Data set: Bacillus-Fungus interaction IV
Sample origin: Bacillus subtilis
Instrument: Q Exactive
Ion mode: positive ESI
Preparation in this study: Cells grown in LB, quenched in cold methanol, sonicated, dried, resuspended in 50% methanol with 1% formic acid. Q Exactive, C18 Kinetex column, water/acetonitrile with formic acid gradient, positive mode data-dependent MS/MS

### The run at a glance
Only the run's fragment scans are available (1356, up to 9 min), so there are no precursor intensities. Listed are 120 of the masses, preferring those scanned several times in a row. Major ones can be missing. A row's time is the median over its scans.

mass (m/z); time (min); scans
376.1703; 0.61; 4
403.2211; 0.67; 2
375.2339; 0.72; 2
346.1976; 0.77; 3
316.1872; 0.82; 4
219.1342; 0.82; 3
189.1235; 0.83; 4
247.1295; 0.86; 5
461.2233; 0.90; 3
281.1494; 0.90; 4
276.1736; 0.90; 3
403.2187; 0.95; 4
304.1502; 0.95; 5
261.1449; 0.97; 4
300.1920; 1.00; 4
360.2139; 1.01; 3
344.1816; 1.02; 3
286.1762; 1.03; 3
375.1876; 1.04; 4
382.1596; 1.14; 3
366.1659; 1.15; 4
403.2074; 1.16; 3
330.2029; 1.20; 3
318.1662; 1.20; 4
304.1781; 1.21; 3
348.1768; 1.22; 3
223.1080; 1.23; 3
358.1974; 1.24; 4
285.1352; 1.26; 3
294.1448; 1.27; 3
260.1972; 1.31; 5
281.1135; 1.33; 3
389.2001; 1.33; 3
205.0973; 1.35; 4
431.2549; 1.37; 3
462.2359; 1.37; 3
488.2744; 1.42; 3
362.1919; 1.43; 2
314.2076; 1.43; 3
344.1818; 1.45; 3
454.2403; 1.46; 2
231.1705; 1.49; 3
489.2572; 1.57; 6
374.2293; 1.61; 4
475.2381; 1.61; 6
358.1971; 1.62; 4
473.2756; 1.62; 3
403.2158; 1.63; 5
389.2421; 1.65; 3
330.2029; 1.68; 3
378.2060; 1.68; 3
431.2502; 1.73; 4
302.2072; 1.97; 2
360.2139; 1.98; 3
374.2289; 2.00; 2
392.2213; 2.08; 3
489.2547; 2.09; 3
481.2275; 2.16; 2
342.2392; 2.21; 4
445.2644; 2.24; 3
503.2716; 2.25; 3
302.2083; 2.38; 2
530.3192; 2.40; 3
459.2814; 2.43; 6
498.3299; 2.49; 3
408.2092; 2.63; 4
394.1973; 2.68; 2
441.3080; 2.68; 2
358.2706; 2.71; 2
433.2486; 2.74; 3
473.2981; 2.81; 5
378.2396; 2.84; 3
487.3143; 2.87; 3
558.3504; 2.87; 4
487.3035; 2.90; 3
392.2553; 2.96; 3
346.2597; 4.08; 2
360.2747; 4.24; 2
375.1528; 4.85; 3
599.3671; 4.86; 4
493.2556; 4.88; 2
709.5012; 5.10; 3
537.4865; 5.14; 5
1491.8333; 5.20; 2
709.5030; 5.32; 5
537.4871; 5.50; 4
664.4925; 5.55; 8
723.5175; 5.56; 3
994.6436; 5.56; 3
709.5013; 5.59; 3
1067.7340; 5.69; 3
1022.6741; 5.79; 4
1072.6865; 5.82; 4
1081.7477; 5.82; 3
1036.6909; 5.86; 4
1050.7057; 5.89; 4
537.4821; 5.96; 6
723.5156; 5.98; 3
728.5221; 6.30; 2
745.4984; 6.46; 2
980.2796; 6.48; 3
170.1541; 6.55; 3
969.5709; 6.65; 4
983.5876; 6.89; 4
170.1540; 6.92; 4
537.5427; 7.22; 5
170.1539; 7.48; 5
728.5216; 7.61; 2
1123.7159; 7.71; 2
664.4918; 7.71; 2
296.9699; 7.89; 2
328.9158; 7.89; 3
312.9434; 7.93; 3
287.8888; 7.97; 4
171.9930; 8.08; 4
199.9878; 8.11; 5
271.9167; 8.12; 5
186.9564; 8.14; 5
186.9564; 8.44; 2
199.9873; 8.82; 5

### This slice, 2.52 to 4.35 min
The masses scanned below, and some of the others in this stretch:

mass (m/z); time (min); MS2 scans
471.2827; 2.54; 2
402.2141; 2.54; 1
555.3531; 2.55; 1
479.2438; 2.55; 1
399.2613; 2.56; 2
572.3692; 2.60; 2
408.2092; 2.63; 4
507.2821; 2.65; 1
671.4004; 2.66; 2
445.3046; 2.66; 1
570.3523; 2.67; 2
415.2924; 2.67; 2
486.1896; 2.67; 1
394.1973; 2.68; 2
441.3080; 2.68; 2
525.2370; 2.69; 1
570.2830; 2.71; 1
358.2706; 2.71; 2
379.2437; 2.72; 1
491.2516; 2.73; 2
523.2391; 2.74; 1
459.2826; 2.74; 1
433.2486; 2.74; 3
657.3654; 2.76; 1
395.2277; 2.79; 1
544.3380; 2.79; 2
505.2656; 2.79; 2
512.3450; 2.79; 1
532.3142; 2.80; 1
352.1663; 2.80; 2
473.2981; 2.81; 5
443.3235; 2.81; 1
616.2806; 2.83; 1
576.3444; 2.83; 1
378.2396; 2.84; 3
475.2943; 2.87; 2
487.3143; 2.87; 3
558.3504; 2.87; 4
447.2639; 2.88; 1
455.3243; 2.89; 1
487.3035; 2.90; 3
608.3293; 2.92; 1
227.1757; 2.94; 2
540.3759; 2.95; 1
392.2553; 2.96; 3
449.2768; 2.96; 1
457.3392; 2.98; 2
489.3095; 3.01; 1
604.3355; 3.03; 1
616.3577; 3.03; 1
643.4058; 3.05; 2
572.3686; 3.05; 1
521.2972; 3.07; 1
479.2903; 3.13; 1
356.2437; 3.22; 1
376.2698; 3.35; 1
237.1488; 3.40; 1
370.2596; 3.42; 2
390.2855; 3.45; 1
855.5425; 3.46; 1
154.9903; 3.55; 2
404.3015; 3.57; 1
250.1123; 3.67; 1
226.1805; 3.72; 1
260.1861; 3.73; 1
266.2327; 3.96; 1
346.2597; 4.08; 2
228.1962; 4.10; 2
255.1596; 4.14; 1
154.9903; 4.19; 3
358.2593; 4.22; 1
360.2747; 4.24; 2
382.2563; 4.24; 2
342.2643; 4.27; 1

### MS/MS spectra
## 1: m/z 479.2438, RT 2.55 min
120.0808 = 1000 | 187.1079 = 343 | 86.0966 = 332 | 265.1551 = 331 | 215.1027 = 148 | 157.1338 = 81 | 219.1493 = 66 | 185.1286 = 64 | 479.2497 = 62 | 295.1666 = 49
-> By mass alone: 120.0808 C8H10N+, 86.0966 C5H12N+.

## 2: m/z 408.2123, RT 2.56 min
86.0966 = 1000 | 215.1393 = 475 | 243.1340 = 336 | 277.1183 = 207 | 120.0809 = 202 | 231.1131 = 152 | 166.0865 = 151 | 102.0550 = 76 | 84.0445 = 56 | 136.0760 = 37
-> Tentatively Ile-Glu-Phe, CCC(C)C(N)C(=O)NC(CCC(=O)O)C(=O)NC(Cc1ccccc1)C(=O)O or a related isomer (C20H29N3O6, [M+H]+).
Ranked candidates for C20H29N3O6 [M+H]+: Ile-Glu-Phe, CCC(C)C(N)C(=O)NC(CCC(=O)O)C(=O)NC(Cc1ccccc1)C(=O)O, p=0.34; Leu-Glu-Phe, CC(C)CC(N)C(=O)NC(CCC(=O)O)C(=O)NC(Cc1ccccc1)C(=O)O, p=0.09; Glu-Ile-Phe, CCC(C)C(NC(=O)C(N)CCC(=O)O)C(=O)NC(Cc1ccccc1)C(=O)O, p=0.04; none of these, p=0.53
Peaks: 277.1183 C14H17N2O4+; 243.1340 C11H19N2O4+; 231.1131 C13H15N2O2+; 215.1393 C10H19N2O3+; 166.0865 C9H12NO2+; 120.0809 C8H10N+; 102.0550 C4H8NO2+; 86.0966 C5H12N+; 84.0445 C4H6NO+

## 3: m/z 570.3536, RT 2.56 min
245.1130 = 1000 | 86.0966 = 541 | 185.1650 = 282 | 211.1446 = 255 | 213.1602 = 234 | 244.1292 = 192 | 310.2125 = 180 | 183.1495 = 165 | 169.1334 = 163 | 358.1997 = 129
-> Best ion formula, uncertain: C27H48N5O8+. The call may need more than this one scan.
Peaks: 310.2125 C16H28N3O3+; 245.1130 C10H17N2O5+; 244.1292 C10H18N3O4+; 213.1602 C11H21N2O2+; 211.1446 C11H19N2O2+; 185.1650 C10H21N2O+; 183.1495 C10H19N2O+; 169.1334 C9H17N2O+; 86.0966 C5H12N+

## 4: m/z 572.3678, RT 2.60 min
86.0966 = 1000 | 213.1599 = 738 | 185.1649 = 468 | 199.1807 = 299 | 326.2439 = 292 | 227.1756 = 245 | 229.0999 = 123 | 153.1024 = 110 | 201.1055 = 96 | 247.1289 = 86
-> By mass alone: 86.0966 C5H12N+.

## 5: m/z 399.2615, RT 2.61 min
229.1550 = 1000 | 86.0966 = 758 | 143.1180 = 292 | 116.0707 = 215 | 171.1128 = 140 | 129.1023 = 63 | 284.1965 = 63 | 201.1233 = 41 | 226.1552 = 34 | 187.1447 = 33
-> Tentatively Ile-Gly-Leu-Pro, CCC(C)C(N)C(=O)NCC(=O)NC(CC(C)C)C(=O)N1CCCC1C(=O)O or a related isomer (C19H34N4O5, [M+H]+).
Peaks: 284.1965 C14H26N3O3+; 229.1550 C11H21N2O3+; 201.1233 C9H17N2O3+; 171.1128 C8H15N2O2+; 143.1180 C7H15N2O+; 129.1023 C6H13N2O+; 116.0707 C5H10NO2+; 86.0966 C5H12N+

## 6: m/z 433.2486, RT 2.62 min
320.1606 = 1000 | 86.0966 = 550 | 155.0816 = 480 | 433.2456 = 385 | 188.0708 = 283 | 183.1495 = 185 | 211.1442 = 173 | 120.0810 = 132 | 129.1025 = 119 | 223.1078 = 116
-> By mass alone: 120.0810 C8H10N+, 86.0966 C5H12N+.

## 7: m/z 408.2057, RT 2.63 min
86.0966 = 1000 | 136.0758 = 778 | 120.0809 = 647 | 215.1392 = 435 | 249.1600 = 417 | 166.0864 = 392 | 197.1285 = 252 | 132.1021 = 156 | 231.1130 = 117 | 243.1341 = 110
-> Formula candidates: C20H31N3O4P+, score 0.13. By mass alone: 120.0809 C8H10N+, 86.0966 C5H12N+.

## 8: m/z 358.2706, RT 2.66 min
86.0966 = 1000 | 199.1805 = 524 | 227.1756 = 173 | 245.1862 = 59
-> C18H36N3O4+; most likely C18H35N3O4 as [M+H]+. No structure assigned.
Ranked candidates for C18H35N3O4 [M+H]+: Leu-leu-leu, CC(C)CC(N)C(=O)NC(CC(C)C)C(=O)NC(CC(C)C)C(=O)O, p=0.15; Ile-Ile-Ile, CCC(C)C(N)C(=O)NC(C(=O)NC(C(=O)O)C(C)CC)C(C)CC, p=0.04; none of these, p=0.81
Peaks: 245.1862 C12H25N2O3+; 227.1756 C12H23N2O2+; 199.1805 C11H23N2O+; 86.0966 C5H12N+

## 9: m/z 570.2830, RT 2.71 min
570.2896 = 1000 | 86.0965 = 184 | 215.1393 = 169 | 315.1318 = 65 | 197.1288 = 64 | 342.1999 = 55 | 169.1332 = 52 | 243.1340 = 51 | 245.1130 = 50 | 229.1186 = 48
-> By mass alone: 86.0965 C5H12N+.

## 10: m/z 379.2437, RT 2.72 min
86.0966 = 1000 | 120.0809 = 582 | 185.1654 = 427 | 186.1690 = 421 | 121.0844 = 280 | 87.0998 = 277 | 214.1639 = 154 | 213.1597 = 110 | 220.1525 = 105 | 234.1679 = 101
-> Best ion formula, uncertain: C20H32N3O4+. The selected precursor is its M+1 isotope peak.

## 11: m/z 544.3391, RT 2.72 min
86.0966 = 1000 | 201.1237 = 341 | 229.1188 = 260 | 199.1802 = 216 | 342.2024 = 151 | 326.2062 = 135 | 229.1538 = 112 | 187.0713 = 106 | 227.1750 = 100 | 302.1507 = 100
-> Formula candidates: C30H46N3O6+, score 0.13. By mass alone: 86.0966 C5H12N+.

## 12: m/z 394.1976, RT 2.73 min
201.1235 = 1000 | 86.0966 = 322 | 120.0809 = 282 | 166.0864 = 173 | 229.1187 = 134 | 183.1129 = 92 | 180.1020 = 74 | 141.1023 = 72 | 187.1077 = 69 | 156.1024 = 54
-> Tentatively Asp-Ile-Phe, CCC(C)C(NC(=O)C(N)CC(=O)O)C(=O)NC(Cc1ccccc1)C(=O)O or a related isomer (C19H27N3O6, [M+H]+). Class: Polypeptides.
Peaks: 229.1187 C10H17N2O4+; 201.1235 C9H17N2O3+; 187.1077 C8H15N2O3+; 183.1129 C9H15N2O2+; 180.1020 C10H14NO2+; 166.0864 C9H12NO2+; 156.1024 C8H14NO2+; 141.1023 C7H13N2O+; 120.0809 C8H10N+; 86.0966 C5H12N+

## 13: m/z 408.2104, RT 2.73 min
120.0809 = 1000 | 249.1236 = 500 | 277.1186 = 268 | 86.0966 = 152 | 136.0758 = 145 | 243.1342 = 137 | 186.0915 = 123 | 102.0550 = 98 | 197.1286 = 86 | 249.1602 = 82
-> C20H30N3O6+; most likely C20H29N3O6 as [M+H]+. No structure assigned. Class: Polypeptides.
Peaks: 277.1186 C14H17N2O4+; 249.1602 C14H21N2O2+; 249.1236 C13H17N2O3+; 243.1342 C11H19N2O4+; 197.1286 C10H17N2O2+; 186.0915 C12H12NO+; 136.0758 C8H10NO+; 120.0809 C8H10N+; 102.0550 C4H8NO2+; 86.0966 C5H12N+

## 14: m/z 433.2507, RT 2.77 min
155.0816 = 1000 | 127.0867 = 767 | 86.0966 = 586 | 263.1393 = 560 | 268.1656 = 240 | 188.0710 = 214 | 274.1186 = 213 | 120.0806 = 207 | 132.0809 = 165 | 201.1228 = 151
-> Formula candidates: C24H37N2O3S+, score 0.12. By mass alone: 132.0809 C9H10N+, 120.0806 C8H10N+, 86.0966 C5H12N+.

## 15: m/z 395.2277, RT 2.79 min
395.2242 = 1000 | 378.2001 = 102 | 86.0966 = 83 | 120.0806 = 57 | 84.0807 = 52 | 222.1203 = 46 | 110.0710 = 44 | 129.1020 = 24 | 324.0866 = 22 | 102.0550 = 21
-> Neutral losses: NH3 to 378.2001. By mass alone: 120.0806 C8H10N+, 110.0710 C5H8N3+, 102.0550 C4H8NO2+, 86.0966 C5H12N+, 84.0807 C5H10N+.

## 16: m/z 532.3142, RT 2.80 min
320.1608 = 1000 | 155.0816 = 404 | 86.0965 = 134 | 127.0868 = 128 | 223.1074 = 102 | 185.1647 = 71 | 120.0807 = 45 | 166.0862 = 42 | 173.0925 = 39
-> C27H42N5O6+; most likely C27H41N5O6 as [M+H]+. No structure assigned. Class: Polypeptides.
Peaks: 320.1608 C16H22N3O4+; 223.1074 C11H15N2O3+; 185.1647 C10H21N2O+; 166.0862 C9H12NO2+; 155.0816 C7H11N2O2+; 127.0868 C6H11N2O+; 120.0807 C8H10N+; 86.0965 C5H12N+

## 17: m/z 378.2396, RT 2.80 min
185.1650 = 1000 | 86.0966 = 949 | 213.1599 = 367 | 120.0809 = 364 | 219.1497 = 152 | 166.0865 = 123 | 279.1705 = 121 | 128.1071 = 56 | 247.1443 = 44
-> Tentatively Ile-Val-Phe, CCC(C)C(N)C(=O)NC(C(=O)NC(Cc1ccccc1)C(=O)O)C(C)C or a related isomer (C20H31N3O4, [M+H]+). Class: Polypeptides.
Ranked candidates for C20H31N3O4 [M+H]+: Ile-Val-Phe, CCC(C)C(N)C(=O)NC(C(=O)NC(Cc1ccccc1)C(=O)O)C(C)C, p=0.13; Leu-Val-Phe, CC(C)CC(N)C(=O)NC(C(=O)NC(Cc1ccccc1)C(=O)O)C(C)C, p=0.10; Val-Leu-Phe, CC(C)CC(NC(=O)C(N)C(C)C)C(=O)NC(Cc1ccccc1)C(=O)O, p=0.07; Val-Ile-Phe, CCC(C)C(NC(=O)C(N)C(C)C)C(=O)NC(Cc1ccccc1)C(=O)O, p=0.06; none of these, p=0.64
Peaks: 279.1705 C15H23N2O3+ loss of C5H9NO; 247.1443 C14H19N2O2+; 219.1497 C13H19N2O+; 213.1599 C11H21N2O2+; 185.1650 C10H21N2O+; 166.0865 C9H12NO2+; 128.1071 C7H14NO+; 120.0809 C8H10N+; 86.0966 C5H12N+

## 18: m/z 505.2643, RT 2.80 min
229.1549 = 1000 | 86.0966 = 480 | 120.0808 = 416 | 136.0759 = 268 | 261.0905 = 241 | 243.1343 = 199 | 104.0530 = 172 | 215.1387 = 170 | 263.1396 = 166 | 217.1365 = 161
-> Best ion formula, uncertain: C25H37N4O7+.
Peaks: 263.1396 C14H19N2O3+; 261.0905 C18H13O2+; 243.1343 C11H19N2O4+; 229.1549 C11H21N2O3+; 215.1387 C10H19N2O3+; 136.0759 C8H10NO+; 120.0808 C8H10N+; 86.0966 C5H12N+

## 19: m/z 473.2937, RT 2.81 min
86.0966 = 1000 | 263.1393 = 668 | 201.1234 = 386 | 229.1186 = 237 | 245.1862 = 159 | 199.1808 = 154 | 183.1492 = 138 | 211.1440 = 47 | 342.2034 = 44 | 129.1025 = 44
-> C22H41N4O7+; most likely C22H40N4O7 as [M+H]+. No structure assigned. A better scan would help confirm this.
Peaks: 342.2034 C16H28N3O5+; 245.1862 C12H25N2O3+; 229.1186 C10H17N2O4+; 211.1440 C11H19N2O2+; 201.1234 C9H17N2O3+; 199.1808 C11H23N2O+; 183.1492 C10H19N2O+; 129.1025 C6H13N2O+; 86.0966 C5H12N+

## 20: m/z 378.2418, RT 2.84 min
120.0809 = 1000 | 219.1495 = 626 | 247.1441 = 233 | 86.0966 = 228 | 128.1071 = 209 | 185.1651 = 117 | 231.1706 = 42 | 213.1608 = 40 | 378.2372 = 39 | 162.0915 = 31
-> Tentatively Val-Leu-Phe, CC(C)CC(NC(=O)C(N)C(C)C)C(=O)NC(Cc1ccccc1)C(=O)O or a related isomer (C20H31N3O4, [M+H]+). Class: Polypeptides.
Peaks: 378.2372 precursor; 247.1441 C14H19N2O2+; 231.1706 C11H23N2O3+; 219.1495 C13H19N2O+; 185.1651 C10H21N2O+; 128.1071 C7H14NO+; 120.0809 C8H10N+; 86.0966 C5H12N+

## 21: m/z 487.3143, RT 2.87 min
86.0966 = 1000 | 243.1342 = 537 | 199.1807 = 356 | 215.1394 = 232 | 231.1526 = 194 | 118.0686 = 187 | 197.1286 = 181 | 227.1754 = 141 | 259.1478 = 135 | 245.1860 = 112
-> C23H43N4O7+; most likely C23H42N4O7 as [M+H]+. No structure assigned.
Peaks: 259.1478 C20H19+; 245.1860 C12H25N2O3+; 243.1342 C11H19N2O4+; 227.1754 C12H23N2O2+; 215.1394 C10H19N2O3+; 199.1807 C11H23N2O+; 197.1286 C10H17N2O2+; 86.0966 C5H12N+

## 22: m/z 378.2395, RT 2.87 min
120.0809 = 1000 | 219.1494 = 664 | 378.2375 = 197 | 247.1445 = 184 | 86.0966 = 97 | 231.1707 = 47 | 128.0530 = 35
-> Tentatively Val-Leu-Phe, CC(C)CC(NC(=O)C(N)C(C)C)C(=O)NC(Cc1ccccc1)C(=O)O or a related isomer (C20H31N3O4, [M+H]+). Class: Polypeptides.
Peaks: 378.2375 precursor; 247.1445 C14H19N2O2+; 231.1707 C11H23N2O3+; 219.1494 C13H19N2O+; 120.0809 C8H10N+; 86.0966 C5H12N+

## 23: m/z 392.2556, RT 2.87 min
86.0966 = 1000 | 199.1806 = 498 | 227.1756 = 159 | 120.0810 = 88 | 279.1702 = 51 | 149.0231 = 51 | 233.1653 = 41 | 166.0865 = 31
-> Tentatively Leu-Leu-Phe, CC(C)CC(N)C(=O)NC(CC(C)C)C(=O)NC(Cc1ccccc1)C(=O)O or a related isomer (C21H33N3O4, [M+H]+). Class: Polypeptides.
Ranked candidates for C21H33N3O4 [M+H]+: Leu-Leu-Phe, CC(C)CC(N)C(=O)NC(CC(C)C)C(=O)NC(Cc1ccccc1)C(=O)O, p=0.21; Ile-Leu-Phe, CCC(C)C(N)C(=O)NC(CC(C)C)C(=O)NC(Cc1ccccc1)C(=O)O, p=0.05; Leu-Ile-Phe, CCC(C)C(NC(=O)C(N)CC(C)C)C(=O)NC(Cc1ccccc1)C(=O)O, p=0.05; Ile-Ile-Phe, CCC(C)C(N)C(=O)NC(C(=O)NC(Cc1ccccc1)C(=O)O)C(C)CC, p=0.04; none of these, p=0.65
Peaks: 279.1702 C15H23N2O3+; 233.1653 C14H21N2O+; 227.1756 C12H23N2O2+; 199.1806 C11H23N2O+; 149.0231 C8H5O3+; 120.0810 C8H10N+; 86.0966 C5H12N+

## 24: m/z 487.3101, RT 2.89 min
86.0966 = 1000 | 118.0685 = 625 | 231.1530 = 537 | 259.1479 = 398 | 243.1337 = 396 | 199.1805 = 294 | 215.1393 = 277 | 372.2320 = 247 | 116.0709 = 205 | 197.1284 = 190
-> C23H43N4O7+; most likely C23H42N4O7 as [M+H]+. No structure assigned. A better scan would help confirm this.
Peaks: 259.1479 C20H19+; 243.1337 C11H19N2O4+; 215.1393 C10H19N2O3+; 199.1805 C11H23N2O+; 197.1284 C10H17N2O2+; 116.0709 C5H10NO2+; 86.0966 C5H12N+

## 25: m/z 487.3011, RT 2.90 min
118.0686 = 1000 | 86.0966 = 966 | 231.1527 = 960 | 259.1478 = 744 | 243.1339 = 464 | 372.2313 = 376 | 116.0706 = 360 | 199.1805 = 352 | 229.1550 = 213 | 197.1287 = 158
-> By mass alone: 116.0706 C5H10NO2+, 86.0966 C5H12N+.

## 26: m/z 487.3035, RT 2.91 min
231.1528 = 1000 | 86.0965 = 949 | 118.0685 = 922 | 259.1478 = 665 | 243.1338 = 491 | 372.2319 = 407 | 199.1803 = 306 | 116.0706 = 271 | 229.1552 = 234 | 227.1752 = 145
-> By mass alone: 116.0706 C5H10NO2+, 86.0965 C5H12N+.

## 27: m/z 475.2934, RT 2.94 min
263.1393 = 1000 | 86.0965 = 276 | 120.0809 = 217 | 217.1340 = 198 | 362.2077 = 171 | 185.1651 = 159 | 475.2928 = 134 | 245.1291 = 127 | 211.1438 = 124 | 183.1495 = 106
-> Best ion formula, uncertain: C25H39N4O5+.
Peaks: 475.2928 precursor; 362.2077 C19H28N3O4+; 263.1393 C14H19N2O3+; 245.1291 C14H17N2O2+; 217.1340 C13H17N2O+; 211.1438 C11H19N2O2+; 185.1651 C10H21N2O+; 183.1495 C10H19N2O+; 120.0809 C8H10N+; 86.0965 C5H12N+

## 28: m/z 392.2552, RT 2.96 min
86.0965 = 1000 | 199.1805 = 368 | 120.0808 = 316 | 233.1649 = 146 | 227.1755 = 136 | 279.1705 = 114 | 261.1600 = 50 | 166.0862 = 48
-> C21H34N3O4+; most likely C21H33N3O4 as [M+H]+. No structure assigned. Class: Polypeptides.
Ranked candidates for C21H33N3O4 [M+H]+: Leu-Leu-Phe, CC(C)CC(N)C(=O)NC(CC(C)C)C(=O)NC(Cc1ccccc1)C(=O)O, p=0.14; Ile-Leu-Phe, CCC(C)C(N)C(=O)NC(CC(C)C)C(=O)NC(Cc1ccccc1)C(=O)O, p=0.05; Ile-Ile-Phe, CCC(C)C(N)C(=O)NC(C(=O)NC(Cc1ccccc1)C(=O)O)C(C)CC, p=0.04; Leu-Ile-Phe, CCC(C)C(NC(=O)C(N)CC(C)C)C(=O)NC(Cc1ccccc1)C(=O)O, p=0.03; none of these, p=0.74
Peaks: 279.1705 C15H23N2O3+; 261.1600 C15H21N2O2+; 233.1649 C14H21N2O+; 227.1755 C12H23N2O2+; 199.1805 C11H23N2O+; 166.0862 C9H12NO2+; 120.0808 C8H10N+; 86.0965 C5H12N+

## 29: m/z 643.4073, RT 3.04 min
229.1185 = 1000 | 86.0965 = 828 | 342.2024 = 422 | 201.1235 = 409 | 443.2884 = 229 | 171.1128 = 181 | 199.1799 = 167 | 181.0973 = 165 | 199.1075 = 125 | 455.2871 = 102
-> C30H55N6O9+; most likely C30H54N6O9 as [M+H]+. No structure assigned.
Peaks: 455.2871 C22H39N4O6+; 443.2884 C21H39N4O6+; 342.2024 C16H28N3O5+; 201.1235 C9H17N2O3+; 199.1799 C11H23N2O+; 199.1075 C9H15N2O3+; 181.0973 C9H13N2O2+; 171.1128 C8H15N2O2+; 86.0965 C5H12N+

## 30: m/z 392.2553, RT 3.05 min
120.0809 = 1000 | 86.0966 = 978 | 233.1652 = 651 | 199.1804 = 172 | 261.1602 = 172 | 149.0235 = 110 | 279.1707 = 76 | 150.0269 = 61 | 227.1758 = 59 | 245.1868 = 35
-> C21H34N3O4+; most likely C21H33N3O4 as [M+H]+. No structure assigned. Class: Polypeptides.
Ranked candidates for C21H33N3O4 [M+H]+: Leu-Leu-Phe, CC(C)CC(N)C(=O)NC(CC(C)C)C(=O)NC(Cc1ccccc1)C(=O)O, p=0.14; Ile-Leu-Phe, CCC(C)C(N)C(=O)NC(CC(C)C)C(=O)NC(Cc1ccccc1)C(=O)O, p=0.05; Ile-Ile-Phe, CCC(C)C(N)C(=O)NC(C(=O)NC(Cc1ccccc1)C(=O)O)C(C)CC, p=0.04; Leu-Ile-Phe, CCC(C)C(NC(=O)C(N)CC(C)C)C(=O)NC(Cc1ccccc1)C(=O)O, p=0.03; none of these, p=0.74
Peaks: 279.1707 C15H23N2O3+; 261.1602 C15H21N2O2+; 233.1652 C14H21N2O+; 227.1758 C12H23N2O2+; 199.1804 C11H23N2O+; 149.0235 C8H5O3+; 120.0809 C8H10N+; 86.0966 C5H12N+

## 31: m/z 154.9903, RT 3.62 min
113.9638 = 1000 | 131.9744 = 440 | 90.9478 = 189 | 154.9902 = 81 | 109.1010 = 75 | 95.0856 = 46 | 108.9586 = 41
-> Reads as iron adduct ion (FeC4H7N2O+).

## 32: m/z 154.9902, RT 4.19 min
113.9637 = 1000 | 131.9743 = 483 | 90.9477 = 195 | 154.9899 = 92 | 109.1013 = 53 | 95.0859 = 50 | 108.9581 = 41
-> Reads as iron adduct ion (FeC4H7N2O+).

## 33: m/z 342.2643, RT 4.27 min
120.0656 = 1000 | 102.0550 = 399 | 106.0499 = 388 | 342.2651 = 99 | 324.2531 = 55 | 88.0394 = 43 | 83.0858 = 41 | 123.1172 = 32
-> Ion formula C19H36NO4+; adduct and structure open. Class: Carboxylic acids and derivatives.
Peaks: 342.2651 precursor; 324.2531 C19H34NO3+ loss of H2O; 120.0656 C4H10NO3+; 106.0499 C3H8NO3+; 102.0550 C4H8NO2+; 88.0394 C3H6NO2+; 83.0858 C6H11+

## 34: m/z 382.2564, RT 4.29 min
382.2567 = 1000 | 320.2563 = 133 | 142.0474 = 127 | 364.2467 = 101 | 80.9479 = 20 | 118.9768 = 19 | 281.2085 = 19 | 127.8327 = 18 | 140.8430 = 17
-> C19H37NNaO5+; most likely C19H37NO5 as [M+Na]+. No structure assigned. Class: Carboxylic acids and derivatives.
Ranked candidates for C19H37NO5 [M+Na]+: CCCCCCCCCCCCC(O)CC(=O)NC(C(=O)O)C(C)O (in silico), p=0.14; none of these, p=0.86
Peaks: 382.2567 precursor; 364.2467 C19H35NNaO4+ loss of H2O; 320.2563 C18H35NNaO2+ loss of CH2O3; 281.2085 C15H30NaO3+; 142.0474 C4H9NNaO3+

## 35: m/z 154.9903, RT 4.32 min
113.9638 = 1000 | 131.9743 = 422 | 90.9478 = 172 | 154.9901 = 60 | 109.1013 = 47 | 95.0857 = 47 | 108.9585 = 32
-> Reads as iron adduct ion (FeC4H7N2O+).

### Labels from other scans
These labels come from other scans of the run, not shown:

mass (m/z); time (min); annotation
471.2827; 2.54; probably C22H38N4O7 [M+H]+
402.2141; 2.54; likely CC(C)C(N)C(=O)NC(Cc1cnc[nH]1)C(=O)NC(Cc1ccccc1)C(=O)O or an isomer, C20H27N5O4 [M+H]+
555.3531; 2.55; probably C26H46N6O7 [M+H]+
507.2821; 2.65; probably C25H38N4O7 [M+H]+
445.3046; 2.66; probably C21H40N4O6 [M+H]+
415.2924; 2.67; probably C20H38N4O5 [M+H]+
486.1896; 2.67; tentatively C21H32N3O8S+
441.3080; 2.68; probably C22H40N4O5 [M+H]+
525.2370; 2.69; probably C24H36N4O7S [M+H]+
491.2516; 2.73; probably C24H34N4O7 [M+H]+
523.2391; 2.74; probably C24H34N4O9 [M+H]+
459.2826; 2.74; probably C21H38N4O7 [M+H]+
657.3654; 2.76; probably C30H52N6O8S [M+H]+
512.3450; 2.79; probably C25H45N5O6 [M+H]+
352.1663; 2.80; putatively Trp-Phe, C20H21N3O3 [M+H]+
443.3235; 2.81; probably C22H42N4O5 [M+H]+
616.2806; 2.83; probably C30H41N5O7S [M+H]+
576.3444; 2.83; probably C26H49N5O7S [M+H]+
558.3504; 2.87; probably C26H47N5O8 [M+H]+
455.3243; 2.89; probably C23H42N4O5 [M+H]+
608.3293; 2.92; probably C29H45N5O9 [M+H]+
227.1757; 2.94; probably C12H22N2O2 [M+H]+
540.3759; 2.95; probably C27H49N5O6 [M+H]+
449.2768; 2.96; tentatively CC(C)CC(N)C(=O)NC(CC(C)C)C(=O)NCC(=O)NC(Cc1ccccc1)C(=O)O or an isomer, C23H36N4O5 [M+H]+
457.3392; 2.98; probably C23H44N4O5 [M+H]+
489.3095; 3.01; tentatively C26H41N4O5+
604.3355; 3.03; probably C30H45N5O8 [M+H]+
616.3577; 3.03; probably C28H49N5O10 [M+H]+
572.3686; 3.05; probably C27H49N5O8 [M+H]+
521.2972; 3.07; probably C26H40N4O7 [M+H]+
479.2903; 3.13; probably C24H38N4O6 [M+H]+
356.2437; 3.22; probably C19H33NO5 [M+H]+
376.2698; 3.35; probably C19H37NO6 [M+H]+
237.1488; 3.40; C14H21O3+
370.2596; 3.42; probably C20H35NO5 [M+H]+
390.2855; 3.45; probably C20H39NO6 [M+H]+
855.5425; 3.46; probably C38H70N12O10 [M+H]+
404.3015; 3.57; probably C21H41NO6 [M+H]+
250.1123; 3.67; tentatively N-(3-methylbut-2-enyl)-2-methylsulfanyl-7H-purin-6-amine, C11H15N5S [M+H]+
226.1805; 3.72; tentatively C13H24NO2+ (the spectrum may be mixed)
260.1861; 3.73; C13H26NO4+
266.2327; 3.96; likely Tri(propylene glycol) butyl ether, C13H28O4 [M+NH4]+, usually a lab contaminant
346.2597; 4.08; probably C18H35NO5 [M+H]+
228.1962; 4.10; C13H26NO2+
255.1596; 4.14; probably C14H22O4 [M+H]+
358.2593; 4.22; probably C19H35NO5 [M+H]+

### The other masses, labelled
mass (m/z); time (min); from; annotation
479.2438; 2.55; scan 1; unknown
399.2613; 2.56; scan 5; tentatively Ile-Gly-Leu-Pro or an isomer, C19H34N4O5 [M+H]+
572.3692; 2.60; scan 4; unknown
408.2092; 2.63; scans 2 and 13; tentatively Ile-Glu-Phe or an isomer, C20H29N3O6 [M+H]+
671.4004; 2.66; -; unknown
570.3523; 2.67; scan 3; tentatively C27H48N5O8+
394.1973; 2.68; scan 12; tentatively Asp-Ile-Phe or an isomer, C19H27N3O6 [M+H]+
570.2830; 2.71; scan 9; unknown
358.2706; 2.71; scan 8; probably C18H35N3O4 [M+H]+
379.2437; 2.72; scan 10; perhaps an isotope peak of C20H32N3O4+
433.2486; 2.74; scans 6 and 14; unknown
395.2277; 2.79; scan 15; unknown
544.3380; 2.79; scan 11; unknown
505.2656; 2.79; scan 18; tentatively C25H37N4O7+
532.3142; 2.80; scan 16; probably C27H41N5O6 [M+H]+
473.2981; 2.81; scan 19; probably C22H40N4O7 [M+H]+
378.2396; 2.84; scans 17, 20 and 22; tentatively Ile-Val-Phe or an isomer, C20H31N3O4 [M+H]+
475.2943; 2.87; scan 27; tentatively C25H39N4O5+
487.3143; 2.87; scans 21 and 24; probably C23H42N4O7 [M+H]+
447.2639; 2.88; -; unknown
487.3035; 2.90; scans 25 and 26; unknown
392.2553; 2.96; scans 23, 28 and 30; tentatively Leu-Leu-Phe or an isomer, C21H33N3O4 [M+H]+
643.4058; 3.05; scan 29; probably C30H54N6O9 [M+H]+
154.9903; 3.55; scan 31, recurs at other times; probably an iron adduct ion (perhaps background, or a peak's tail)
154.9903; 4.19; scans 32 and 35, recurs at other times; probably an iron adduct ion (perhaps background, or a peak's tail)
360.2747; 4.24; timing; probably [M+H]+ of the molecule that gives 382.2563 (C19H37NO5)
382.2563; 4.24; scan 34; probably C19H37NO5 [M+Na]+
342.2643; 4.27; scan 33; C19H36NO4+

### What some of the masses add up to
- At 4.24 min, 2 masses probably come from one molecule, C19H37NO5: 382.2563 [M+Na]+ and 360.2747 [M+H]+.